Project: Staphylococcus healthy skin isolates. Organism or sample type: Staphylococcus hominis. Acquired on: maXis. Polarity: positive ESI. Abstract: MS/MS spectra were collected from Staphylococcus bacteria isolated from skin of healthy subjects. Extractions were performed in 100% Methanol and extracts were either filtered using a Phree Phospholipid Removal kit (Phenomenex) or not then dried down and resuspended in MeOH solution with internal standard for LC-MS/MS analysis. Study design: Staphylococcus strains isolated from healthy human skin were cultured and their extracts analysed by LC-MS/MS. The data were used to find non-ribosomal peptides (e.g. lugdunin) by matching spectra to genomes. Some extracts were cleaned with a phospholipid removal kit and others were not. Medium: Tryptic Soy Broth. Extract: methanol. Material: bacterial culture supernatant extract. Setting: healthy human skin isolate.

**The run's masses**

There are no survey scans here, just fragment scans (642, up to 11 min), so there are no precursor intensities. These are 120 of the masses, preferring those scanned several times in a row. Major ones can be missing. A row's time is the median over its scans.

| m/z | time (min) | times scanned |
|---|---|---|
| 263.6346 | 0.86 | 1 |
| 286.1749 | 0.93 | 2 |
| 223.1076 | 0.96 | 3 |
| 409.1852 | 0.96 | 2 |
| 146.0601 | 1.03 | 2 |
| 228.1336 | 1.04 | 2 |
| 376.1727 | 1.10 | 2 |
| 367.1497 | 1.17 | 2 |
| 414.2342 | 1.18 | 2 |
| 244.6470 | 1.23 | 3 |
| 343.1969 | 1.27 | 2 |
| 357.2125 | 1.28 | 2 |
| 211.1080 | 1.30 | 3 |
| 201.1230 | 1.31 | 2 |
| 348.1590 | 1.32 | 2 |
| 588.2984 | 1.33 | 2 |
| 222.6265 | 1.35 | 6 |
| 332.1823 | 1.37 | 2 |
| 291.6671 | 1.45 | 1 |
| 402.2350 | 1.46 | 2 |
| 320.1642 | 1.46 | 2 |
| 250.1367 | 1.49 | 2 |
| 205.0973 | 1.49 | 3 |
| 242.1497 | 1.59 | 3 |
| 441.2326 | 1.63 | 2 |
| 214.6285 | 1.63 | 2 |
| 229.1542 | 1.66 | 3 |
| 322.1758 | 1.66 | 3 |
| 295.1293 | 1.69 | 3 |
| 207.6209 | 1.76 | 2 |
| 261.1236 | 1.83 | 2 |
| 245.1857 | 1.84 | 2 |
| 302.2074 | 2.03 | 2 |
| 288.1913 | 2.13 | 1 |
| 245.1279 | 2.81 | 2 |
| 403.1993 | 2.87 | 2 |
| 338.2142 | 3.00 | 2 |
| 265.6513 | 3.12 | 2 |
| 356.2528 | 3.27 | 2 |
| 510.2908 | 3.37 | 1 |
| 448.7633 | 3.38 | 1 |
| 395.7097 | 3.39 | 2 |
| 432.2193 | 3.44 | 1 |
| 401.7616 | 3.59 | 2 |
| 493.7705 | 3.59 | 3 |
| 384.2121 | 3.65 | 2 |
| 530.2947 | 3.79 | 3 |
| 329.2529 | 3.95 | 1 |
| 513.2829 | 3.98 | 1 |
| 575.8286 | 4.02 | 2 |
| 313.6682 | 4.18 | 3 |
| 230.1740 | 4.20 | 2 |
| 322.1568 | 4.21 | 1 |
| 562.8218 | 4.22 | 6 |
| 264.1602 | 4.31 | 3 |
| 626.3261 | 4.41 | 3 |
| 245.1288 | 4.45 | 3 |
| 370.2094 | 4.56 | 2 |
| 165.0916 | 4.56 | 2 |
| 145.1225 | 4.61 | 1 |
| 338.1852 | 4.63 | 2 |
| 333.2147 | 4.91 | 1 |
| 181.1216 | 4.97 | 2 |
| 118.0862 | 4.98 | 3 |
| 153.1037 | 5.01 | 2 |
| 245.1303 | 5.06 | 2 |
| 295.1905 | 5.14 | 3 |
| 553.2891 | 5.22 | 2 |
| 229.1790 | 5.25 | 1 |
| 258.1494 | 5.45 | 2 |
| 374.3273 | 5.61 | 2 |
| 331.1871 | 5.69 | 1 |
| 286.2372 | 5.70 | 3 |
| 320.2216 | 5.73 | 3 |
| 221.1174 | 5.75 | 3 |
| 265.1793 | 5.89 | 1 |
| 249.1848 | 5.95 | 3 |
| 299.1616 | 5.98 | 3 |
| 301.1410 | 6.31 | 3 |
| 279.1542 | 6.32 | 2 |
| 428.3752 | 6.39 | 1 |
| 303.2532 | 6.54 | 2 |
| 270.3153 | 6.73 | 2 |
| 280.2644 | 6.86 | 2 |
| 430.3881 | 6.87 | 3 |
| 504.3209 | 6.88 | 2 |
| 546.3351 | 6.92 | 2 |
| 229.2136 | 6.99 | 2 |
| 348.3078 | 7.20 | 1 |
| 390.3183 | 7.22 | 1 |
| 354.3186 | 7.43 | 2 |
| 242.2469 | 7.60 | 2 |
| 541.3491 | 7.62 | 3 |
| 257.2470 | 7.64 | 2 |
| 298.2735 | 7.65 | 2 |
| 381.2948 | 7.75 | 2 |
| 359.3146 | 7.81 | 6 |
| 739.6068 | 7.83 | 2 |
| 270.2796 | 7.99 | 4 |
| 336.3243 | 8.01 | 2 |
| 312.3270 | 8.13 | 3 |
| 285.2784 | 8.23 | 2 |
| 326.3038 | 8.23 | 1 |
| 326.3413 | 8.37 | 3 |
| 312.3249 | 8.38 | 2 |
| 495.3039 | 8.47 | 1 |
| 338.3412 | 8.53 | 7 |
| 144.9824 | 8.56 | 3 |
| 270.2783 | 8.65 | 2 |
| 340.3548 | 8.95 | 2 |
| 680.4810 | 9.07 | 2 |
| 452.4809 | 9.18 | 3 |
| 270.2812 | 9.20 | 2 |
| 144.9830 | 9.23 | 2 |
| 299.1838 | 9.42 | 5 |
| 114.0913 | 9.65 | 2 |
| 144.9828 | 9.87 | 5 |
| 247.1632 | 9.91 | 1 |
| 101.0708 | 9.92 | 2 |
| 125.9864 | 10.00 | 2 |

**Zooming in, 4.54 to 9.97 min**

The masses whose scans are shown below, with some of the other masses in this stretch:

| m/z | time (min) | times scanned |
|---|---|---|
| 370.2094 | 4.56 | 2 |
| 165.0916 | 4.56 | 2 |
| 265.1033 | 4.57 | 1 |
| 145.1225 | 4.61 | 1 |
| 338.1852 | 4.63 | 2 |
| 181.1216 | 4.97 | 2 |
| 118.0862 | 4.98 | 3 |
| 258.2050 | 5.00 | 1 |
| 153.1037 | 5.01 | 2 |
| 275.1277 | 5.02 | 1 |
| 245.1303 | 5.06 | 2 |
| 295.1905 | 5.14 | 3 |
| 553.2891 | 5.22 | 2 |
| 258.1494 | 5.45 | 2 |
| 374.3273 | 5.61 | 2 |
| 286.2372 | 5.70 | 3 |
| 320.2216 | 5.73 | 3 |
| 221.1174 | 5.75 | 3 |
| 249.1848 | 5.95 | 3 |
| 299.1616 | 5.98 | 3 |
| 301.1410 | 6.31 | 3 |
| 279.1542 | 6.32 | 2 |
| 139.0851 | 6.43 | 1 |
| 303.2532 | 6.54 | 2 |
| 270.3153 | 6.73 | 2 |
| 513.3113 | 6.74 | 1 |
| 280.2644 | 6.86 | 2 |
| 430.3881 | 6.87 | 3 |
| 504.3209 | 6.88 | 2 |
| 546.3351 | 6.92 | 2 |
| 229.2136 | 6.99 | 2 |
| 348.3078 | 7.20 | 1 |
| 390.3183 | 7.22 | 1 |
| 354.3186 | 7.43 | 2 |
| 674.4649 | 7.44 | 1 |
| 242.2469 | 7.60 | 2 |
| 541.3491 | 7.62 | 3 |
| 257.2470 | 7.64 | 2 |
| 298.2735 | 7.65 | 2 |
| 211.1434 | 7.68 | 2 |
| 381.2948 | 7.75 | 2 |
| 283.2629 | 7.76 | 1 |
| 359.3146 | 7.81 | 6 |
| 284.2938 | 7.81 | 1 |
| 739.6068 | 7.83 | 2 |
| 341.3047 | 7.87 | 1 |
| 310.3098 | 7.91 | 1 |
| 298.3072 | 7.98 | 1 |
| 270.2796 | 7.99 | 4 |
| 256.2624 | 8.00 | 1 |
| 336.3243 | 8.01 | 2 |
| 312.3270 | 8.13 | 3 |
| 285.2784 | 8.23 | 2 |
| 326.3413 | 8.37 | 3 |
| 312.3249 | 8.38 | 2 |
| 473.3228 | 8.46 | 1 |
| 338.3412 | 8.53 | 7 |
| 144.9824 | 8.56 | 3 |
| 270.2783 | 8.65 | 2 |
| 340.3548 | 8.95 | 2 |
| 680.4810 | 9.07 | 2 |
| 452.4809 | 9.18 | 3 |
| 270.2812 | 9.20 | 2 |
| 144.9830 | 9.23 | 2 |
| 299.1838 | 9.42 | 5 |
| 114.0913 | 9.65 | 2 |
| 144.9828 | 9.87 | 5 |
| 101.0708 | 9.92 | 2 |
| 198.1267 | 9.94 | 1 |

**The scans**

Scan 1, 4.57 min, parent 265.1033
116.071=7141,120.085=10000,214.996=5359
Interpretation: Ion formula probably C12H18NaO5+. This ion alone may not settle the call.

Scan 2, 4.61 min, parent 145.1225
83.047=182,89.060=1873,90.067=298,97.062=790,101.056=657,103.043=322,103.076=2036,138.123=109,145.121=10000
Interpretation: Ion C8H17O2+, likely [M+H]+ of C8H16O2; structure open. Likely class: Fatty Acyls.
Candidates for C8H16O2 [M+H]+, with the chance of each: 35% octanoate, CCCCCCCC(=O)O; 16% Methyl heptanoate, CCCCCCC(=O)OC; 5% 6-Methylheptanoic acid, CC(C)CCCCC(=O)O; 4% 2-Methylheptanoic acid, CCCCCC(C)C(=O)O; 4% 5-Methylheptanoic acid, CCC(C)CCCC(=O)O; 36% not listed
Peak assignments: 145.121: C8H17O2+ precursor; 103.076: C5H11O2+ loss of C3H6; 83.047: C5H7O+

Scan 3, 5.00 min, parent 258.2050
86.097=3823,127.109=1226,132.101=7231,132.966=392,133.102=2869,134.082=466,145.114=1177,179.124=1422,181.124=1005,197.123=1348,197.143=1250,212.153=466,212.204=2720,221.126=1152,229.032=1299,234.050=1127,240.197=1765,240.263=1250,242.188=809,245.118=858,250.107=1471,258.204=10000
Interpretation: Ion C14H28NO3+, likely [M+H]+ of C14H27NO3; structure open. Likely class: Carboxylic acids and derivatives.
Candidates for C14H27NO3 [M+H]+, with the chance of each: 11% Leu-C8:0, CCCCCCCC(=O)NC(CC(C)C)C(=O)O; 9% 3-methyl-2-(octanoylamino)pentanoic acid, CCCCCCCC(=O)NC(C(=O)O)C(C)CC (in silico); 9% 4-methyl-2-(3,4,4-trimethylpentanoylamino)pentanoic acid, CC(C)CC(NC(=O)CC(C)C(C)(C)C)C(=O)O; 7% 2-[(3-ethyl-4-methylpentanoyl)amino]-4-methylpentanoic acid, CCC(CC(=O)NC(CC(C)C)C(=O)O)C(C)C; 64% not listed
Peak assignments: 258.204: C14H28NO3+ precursor; 240.197: C14H26NO2+ loss of H2O; 181.124: C11H17O2+; 134.082: C5H12NO3+; 132.101: C6H14NO2+; 86.097: C5H12N+

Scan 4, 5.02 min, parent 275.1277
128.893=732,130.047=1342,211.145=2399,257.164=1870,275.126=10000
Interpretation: Composition C14H20NaO4+; not identified further. This ion alone may not settle the call.

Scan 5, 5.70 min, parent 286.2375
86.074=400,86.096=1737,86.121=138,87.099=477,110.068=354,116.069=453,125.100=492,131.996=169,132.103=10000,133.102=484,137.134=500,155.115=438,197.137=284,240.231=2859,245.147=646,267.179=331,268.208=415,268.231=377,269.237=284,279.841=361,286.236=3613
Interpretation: Ion C16H32NO3+, likely [M+H]+ of C16H31NO3; structure open. Likely class: Carboxylic acids and derivatives.
Peak assignments: 286.236: C16H32NO3+ precursor; 240.231: C15H30NO+ loss of CH2O2; 133.102: C10H13+; 132.103: C6H14NO2+; 116.069: C5H10NO2+; 86.096: C5H12N+

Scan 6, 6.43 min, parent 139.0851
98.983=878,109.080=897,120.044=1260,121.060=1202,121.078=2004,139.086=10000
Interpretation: Composition C7H11N2O+; not identified further. A better scan would help confirm this.

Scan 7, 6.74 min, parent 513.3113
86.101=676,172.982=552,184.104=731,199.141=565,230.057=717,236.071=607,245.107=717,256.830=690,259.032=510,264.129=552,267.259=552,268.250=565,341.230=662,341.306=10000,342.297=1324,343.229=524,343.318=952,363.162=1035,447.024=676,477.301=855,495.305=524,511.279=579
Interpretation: Tentatively the lipid LPG 18:0 (C24H49O9P, [M+H]+). A better scan would help confirm this.
Peak assignments: 495.305: C24H48O8P+ loss of H2O; 343.318: C21H43O3+; 341.306: C21H41O3+

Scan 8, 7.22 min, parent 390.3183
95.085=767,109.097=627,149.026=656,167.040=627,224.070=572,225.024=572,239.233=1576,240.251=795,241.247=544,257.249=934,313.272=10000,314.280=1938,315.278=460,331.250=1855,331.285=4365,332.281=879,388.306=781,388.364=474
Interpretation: Formula candidates: C21H44NO5+, score 0.26.

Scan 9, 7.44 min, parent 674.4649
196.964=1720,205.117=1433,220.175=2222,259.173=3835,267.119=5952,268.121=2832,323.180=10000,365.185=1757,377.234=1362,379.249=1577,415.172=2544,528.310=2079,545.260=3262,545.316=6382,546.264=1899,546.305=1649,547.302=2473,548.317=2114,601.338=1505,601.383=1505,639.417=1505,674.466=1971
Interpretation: Ion formula probably C39H64NO8+. A better scan would help confirm this.
Peak assignments: 674.466: C39H64NO8+ precursor; 639.417: C39H59O7+ loss of H2O + NH3; 548.317: C30H46NO8+; 546.305: C30H44NO8+; 545.316: C31H45O8+; 379.249: C22H35O5+; 377.234: C22H33O5+; 323.180: C25H23+

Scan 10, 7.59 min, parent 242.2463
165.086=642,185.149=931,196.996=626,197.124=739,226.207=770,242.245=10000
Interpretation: Composition C15H32NO+; not identified further. A better scan would help confirm this.

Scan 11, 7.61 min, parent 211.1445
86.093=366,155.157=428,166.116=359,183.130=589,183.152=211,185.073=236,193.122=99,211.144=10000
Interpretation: Ion formula probably C11H19N2O2+. A better scan would help confirm this.

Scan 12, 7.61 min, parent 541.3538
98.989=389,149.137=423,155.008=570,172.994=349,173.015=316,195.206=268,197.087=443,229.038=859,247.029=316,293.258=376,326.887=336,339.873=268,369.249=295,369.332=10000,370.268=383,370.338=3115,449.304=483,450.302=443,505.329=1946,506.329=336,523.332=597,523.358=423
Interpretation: Tentatively the lipid LPG 20:0 (C26H53O9P, [M+H]+).
Peak assignments: 505.329: C26H50O7P+ loss of 2 H2O; 449.304: C23H46O6P+ loss of C3H8O3; 369.332: C23H45O3+

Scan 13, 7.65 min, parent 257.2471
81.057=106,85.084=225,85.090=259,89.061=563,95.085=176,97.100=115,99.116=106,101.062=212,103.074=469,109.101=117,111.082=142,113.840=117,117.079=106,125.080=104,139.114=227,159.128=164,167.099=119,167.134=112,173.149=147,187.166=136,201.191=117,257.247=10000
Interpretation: [M+H]+ of C16H32O2; a weak lead is Ethyl myristate, CCCCCCCCCCCCCC(=O)OCC or something close to it.

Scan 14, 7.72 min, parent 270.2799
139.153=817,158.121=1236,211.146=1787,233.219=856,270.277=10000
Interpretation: Ion formula probably C17H36NO+. A better scan would help confirm this.

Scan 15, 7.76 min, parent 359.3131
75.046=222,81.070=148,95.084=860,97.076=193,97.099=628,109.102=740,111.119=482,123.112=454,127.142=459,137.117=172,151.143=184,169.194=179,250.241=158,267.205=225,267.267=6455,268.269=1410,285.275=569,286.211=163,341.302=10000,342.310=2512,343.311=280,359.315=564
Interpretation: Likely the lipid MG 18:0 (C21H42O4, [M+H]+).
Peak assignments: 359.315: C21H43O4+ precursor; 341.302: C21H41O3+ loss of H2O; 285.275: C18H37O2+ loss of C3H6O2; 267.267: C18H35O+ loss of C3H8O3; 109.102: C8H13+; 95.084: C7H11+

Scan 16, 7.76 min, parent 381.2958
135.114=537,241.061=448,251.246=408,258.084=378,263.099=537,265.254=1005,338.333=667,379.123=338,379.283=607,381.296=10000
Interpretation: Comes out with scan 15, and the two masses fit one molecule, C21H42O4, as [M+H]+ there and [M+Na]+ here. That would make the ion C21H42NaO4+.

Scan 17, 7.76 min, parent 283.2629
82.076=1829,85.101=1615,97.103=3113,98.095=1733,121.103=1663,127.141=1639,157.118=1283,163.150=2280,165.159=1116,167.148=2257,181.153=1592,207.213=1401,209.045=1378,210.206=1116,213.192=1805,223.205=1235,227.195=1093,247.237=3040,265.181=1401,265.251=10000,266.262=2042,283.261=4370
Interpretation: Composition C18H35O2+; not identified further.

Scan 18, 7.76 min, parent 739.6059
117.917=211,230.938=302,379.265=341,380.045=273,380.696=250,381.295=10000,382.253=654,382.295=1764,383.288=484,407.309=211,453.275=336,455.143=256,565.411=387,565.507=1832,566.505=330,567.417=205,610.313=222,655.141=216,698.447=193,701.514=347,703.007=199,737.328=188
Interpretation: Appears at about the same time as scan 15, and together they fit one molecule, C21H42O4, as [M+H]+ there and [2M+Na]+ here. So this ion is probably C42H84NaO8+.
Peak assignments: 381.295: C21H42NaO4+

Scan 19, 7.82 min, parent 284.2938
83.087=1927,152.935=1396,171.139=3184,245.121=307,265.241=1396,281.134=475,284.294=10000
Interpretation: Ion formula probably C18H38NO+.

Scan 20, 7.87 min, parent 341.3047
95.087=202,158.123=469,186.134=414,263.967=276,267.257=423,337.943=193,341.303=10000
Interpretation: Ion formula probably C21H41O3+. A better scan would help confirm this.

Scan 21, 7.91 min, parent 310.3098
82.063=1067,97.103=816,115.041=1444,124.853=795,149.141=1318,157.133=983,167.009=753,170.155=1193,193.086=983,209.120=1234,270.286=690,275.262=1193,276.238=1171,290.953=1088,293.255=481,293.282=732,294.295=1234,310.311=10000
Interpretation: Ion formula probably C20H40NO+. A better scan would help confirm this.

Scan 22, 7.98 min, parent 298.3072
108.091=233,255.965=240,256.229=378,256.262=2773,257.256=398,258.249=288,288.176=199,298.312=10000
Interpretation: Ion C19H40NO+, likely [M+H]+ of C19H39NO; structure open. A better scan would help confirm this.
Peak assignments: 298.312: C19H40NO+ precursor; 256.262: C16H34NO+ loss of C3H6

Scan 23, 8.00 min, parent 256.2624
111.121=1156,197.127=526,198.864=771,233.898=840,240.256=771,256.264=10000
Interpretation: Composition C16H34NO+; not identified further. A better scan would help confirm this.

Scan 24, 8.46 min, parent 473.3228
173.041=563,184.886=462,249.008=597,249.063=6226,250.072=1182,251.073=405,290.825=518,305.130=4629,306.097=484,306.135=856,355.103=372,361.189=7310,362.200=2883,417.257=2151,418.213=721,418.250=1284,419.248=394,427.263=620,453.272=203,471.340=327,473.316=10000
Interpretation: Ion C29H46O3P+, likely [M+H]+ of C29H45O3P; structure open. Likely class: Benzene and substituted derivatives.
Candidates for C29H45O3P [M+H]+, with the chance of each: 25% CC(C)(C)c1ccc(OP(C)(=O)Oc2ccc(C(C)(C)C)cc2C(C)(C)C)c(C(C)(C)C)c1; 14% bis(2,4-ditert-butylphenyl) methyl phosphite, COP(Oc1ccc(C(C)(C)C)cc1C(C)(C)C)Oc1ccc(C(C)(C)C)cc1C(C)(C)C; 11% Cc1cc(C(C)(C)C)c(OP(O)Oc2ccc(C(C)(C)C)cc2C(C)(C)C)c(C(C)(C)C)c1; 50% not listed
Peak assignments: 473.316: C29H46O3P+ precursor; 417.257: C25H38O3P+ loss of C4H8; 361.189: C21H30O3P+; 305.130: C17H22O3P+

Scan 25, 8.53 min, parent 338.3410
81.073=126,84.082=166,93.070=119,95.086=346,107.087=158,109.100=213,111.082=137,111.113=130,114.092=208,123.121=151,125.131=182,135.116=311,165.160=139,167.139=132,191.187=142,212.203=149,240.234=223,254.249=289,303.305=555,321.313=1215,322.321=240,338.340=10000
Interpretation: Composition C22H44NO+; not identified further.
Peak assignments: 338.340: C22H44NO+ precursor; 321.313: C22H41O+ loss of NH3; 303.305: C22H39+ loss of H2O + NH3; 254.249: C16H32NO+ loss of C6H12; 240.234: C15H30NO+ loss of C7H14; 135.116: C10H15+; 125.131: C9H17+; 114.092: C6H12NO+; 111.082: C7H11O+; 109.100: C8H13+; 107.087: C8H11+; 95.086: C7H11+; 93.070: C7H9+; 84.082: C5H10N+

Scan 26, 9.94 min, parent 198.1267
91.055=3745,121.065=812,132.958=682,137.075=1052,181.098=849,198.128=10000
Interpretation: Ion formula probably C14H16N+.
Peak assignments: 198.128: C14H16N+ precursor; 91.055: C7H7+

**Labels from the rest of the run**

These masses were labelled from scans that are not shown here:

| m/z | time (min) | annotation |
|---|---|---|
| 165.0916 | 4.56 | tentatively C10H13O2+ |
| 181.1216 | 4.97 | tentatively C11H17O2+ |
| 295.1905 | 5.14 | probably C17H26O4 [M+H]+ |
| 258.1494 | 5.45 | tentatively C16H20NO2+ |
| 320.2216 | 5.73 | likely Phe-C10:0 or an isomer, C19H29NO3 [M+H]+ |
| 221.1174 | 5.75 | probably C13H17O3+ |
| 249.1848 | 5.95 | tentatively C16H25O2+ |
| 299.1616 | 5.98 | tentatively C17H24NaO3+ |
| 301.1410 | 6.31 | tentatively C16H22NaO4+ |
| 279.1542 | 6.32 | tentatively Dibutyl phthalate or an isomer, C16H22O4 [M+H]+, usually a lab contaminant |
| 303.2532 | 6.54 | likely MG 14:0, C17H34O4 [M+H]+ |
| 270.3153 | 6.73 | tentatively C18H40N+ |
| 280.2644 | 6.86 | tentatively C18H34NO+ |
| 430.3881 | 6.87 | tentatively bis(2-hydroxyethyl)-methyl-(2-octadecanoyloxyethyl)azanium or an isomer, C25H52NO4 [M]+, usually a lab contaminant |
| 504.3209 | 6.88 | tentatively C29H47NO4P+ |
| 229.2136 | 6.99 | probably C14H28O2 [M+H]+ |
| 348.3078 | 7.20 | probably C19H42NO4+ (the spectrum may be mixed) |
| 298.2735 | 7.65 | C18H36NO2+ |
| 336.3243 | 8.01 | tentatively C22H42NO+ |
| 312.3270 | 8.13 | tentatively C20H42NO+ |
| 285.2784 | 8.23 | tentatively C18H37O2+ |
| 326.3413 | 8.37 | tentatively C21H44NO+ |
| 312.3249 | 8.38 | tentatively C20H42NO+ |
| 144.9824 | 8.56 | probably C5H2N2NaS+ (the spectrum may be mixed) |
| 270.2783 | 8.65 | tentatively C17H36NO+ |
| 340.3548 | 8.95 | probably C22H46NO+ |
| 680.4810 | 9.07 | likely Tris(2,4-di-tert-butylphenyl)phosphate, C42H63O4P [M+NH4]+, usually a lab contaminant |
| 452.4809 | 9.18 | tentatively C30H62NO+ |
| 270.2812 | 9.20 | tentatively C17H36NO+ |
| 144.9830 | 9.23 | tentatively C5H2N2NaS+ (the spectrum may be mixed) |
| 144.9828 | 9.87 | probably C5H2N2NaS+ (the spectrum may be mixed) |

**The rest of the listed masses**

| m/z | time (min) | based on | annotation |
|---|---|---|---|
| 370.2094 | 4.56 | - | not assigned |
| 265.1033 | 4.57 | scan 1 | tentatively C12H18NaO5+ |
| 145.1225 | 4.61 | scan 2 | probably C8H16O2 [M+H]+ |
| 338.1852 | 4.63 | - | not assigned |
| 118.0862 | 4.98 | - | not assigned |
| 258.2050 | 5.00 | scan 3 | probably C14H27NO3 [M+H]+ |
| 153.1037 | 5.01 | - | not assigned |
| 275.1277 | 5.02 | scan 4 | probably C14H20NaO4+ |
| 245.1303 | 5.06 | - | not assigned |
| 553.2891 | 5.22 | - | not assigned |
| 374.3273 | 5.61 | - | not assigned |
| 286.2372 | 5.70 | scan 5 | probably C16H31NO3 [M+H]+ |
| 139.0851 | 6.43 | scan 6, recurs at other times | probably C7H11N2O+ (perhaps background, or a peak's tail) |
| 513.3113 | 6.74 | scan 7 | tentatively LPG 18:0, C24H49O9P [M+H]+ |
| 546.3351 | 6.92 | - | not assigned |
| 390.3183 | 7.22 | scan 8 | not assigned |
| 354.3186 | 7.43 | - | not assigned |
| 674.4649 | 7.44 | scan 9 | tentatively C39H64NO8+ |
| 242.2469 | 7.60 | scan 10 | probably C15H32NO+ |
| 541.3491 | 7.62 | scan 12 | tentatively LPG 20:0, C26H53O9P [M+H]+ |
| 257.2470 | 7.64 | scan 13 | tentatively Ethyl myristate or an isomer, C16H32O2 [M+H]+ |
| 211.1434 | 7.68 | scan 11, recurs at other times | tentatively C11H19N2O2+ (perhaps background, or a peak's tail) |
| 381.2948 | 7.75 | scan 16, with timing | probably [M+Na]+ of the molecule that gives 359.3146 (likely MG 18:0) |
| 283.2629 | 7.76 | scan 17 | probably C18H35O2+ |
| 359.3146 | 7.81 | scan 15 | likely MG 18:0, C21H42O4 [M+H]+ |
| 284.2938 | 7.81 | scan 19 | tentatively C18H38NO+ |
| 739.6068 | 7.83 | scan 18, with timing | probably [2M+Na]+ of the molecule that gives 359.3146 (likely MG 18:0) |
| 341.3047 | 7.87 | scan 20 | tentatively C21H41O3+ |
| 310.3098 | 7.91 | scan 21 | tentatively C20H40NO+ |
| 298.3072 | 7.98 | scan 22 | probably C19H39NO [M+H]+ |
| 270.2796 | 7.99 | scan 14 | tentatively C17H36NO+ |
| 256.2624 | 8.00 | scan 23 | probably C16H34NO+ |
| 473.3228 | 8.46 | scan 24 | probably C29H45O3P [M+H]+ |
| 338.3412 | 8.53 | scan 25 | C22H44NO+ |
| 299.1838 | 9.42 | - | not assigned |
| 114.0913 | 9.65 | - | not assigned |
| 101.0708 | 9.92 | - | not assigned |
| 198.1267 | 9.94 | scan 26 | tentatively C14H16N+ |

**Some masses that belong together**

- At 7.81 min, 3 masses probably come from one molecule, likely MG 18:0 (C21H42O4): 359.3146 [M+H]+, 381.2948 [M+Na]+ and 739.6068 [2M+Na]+.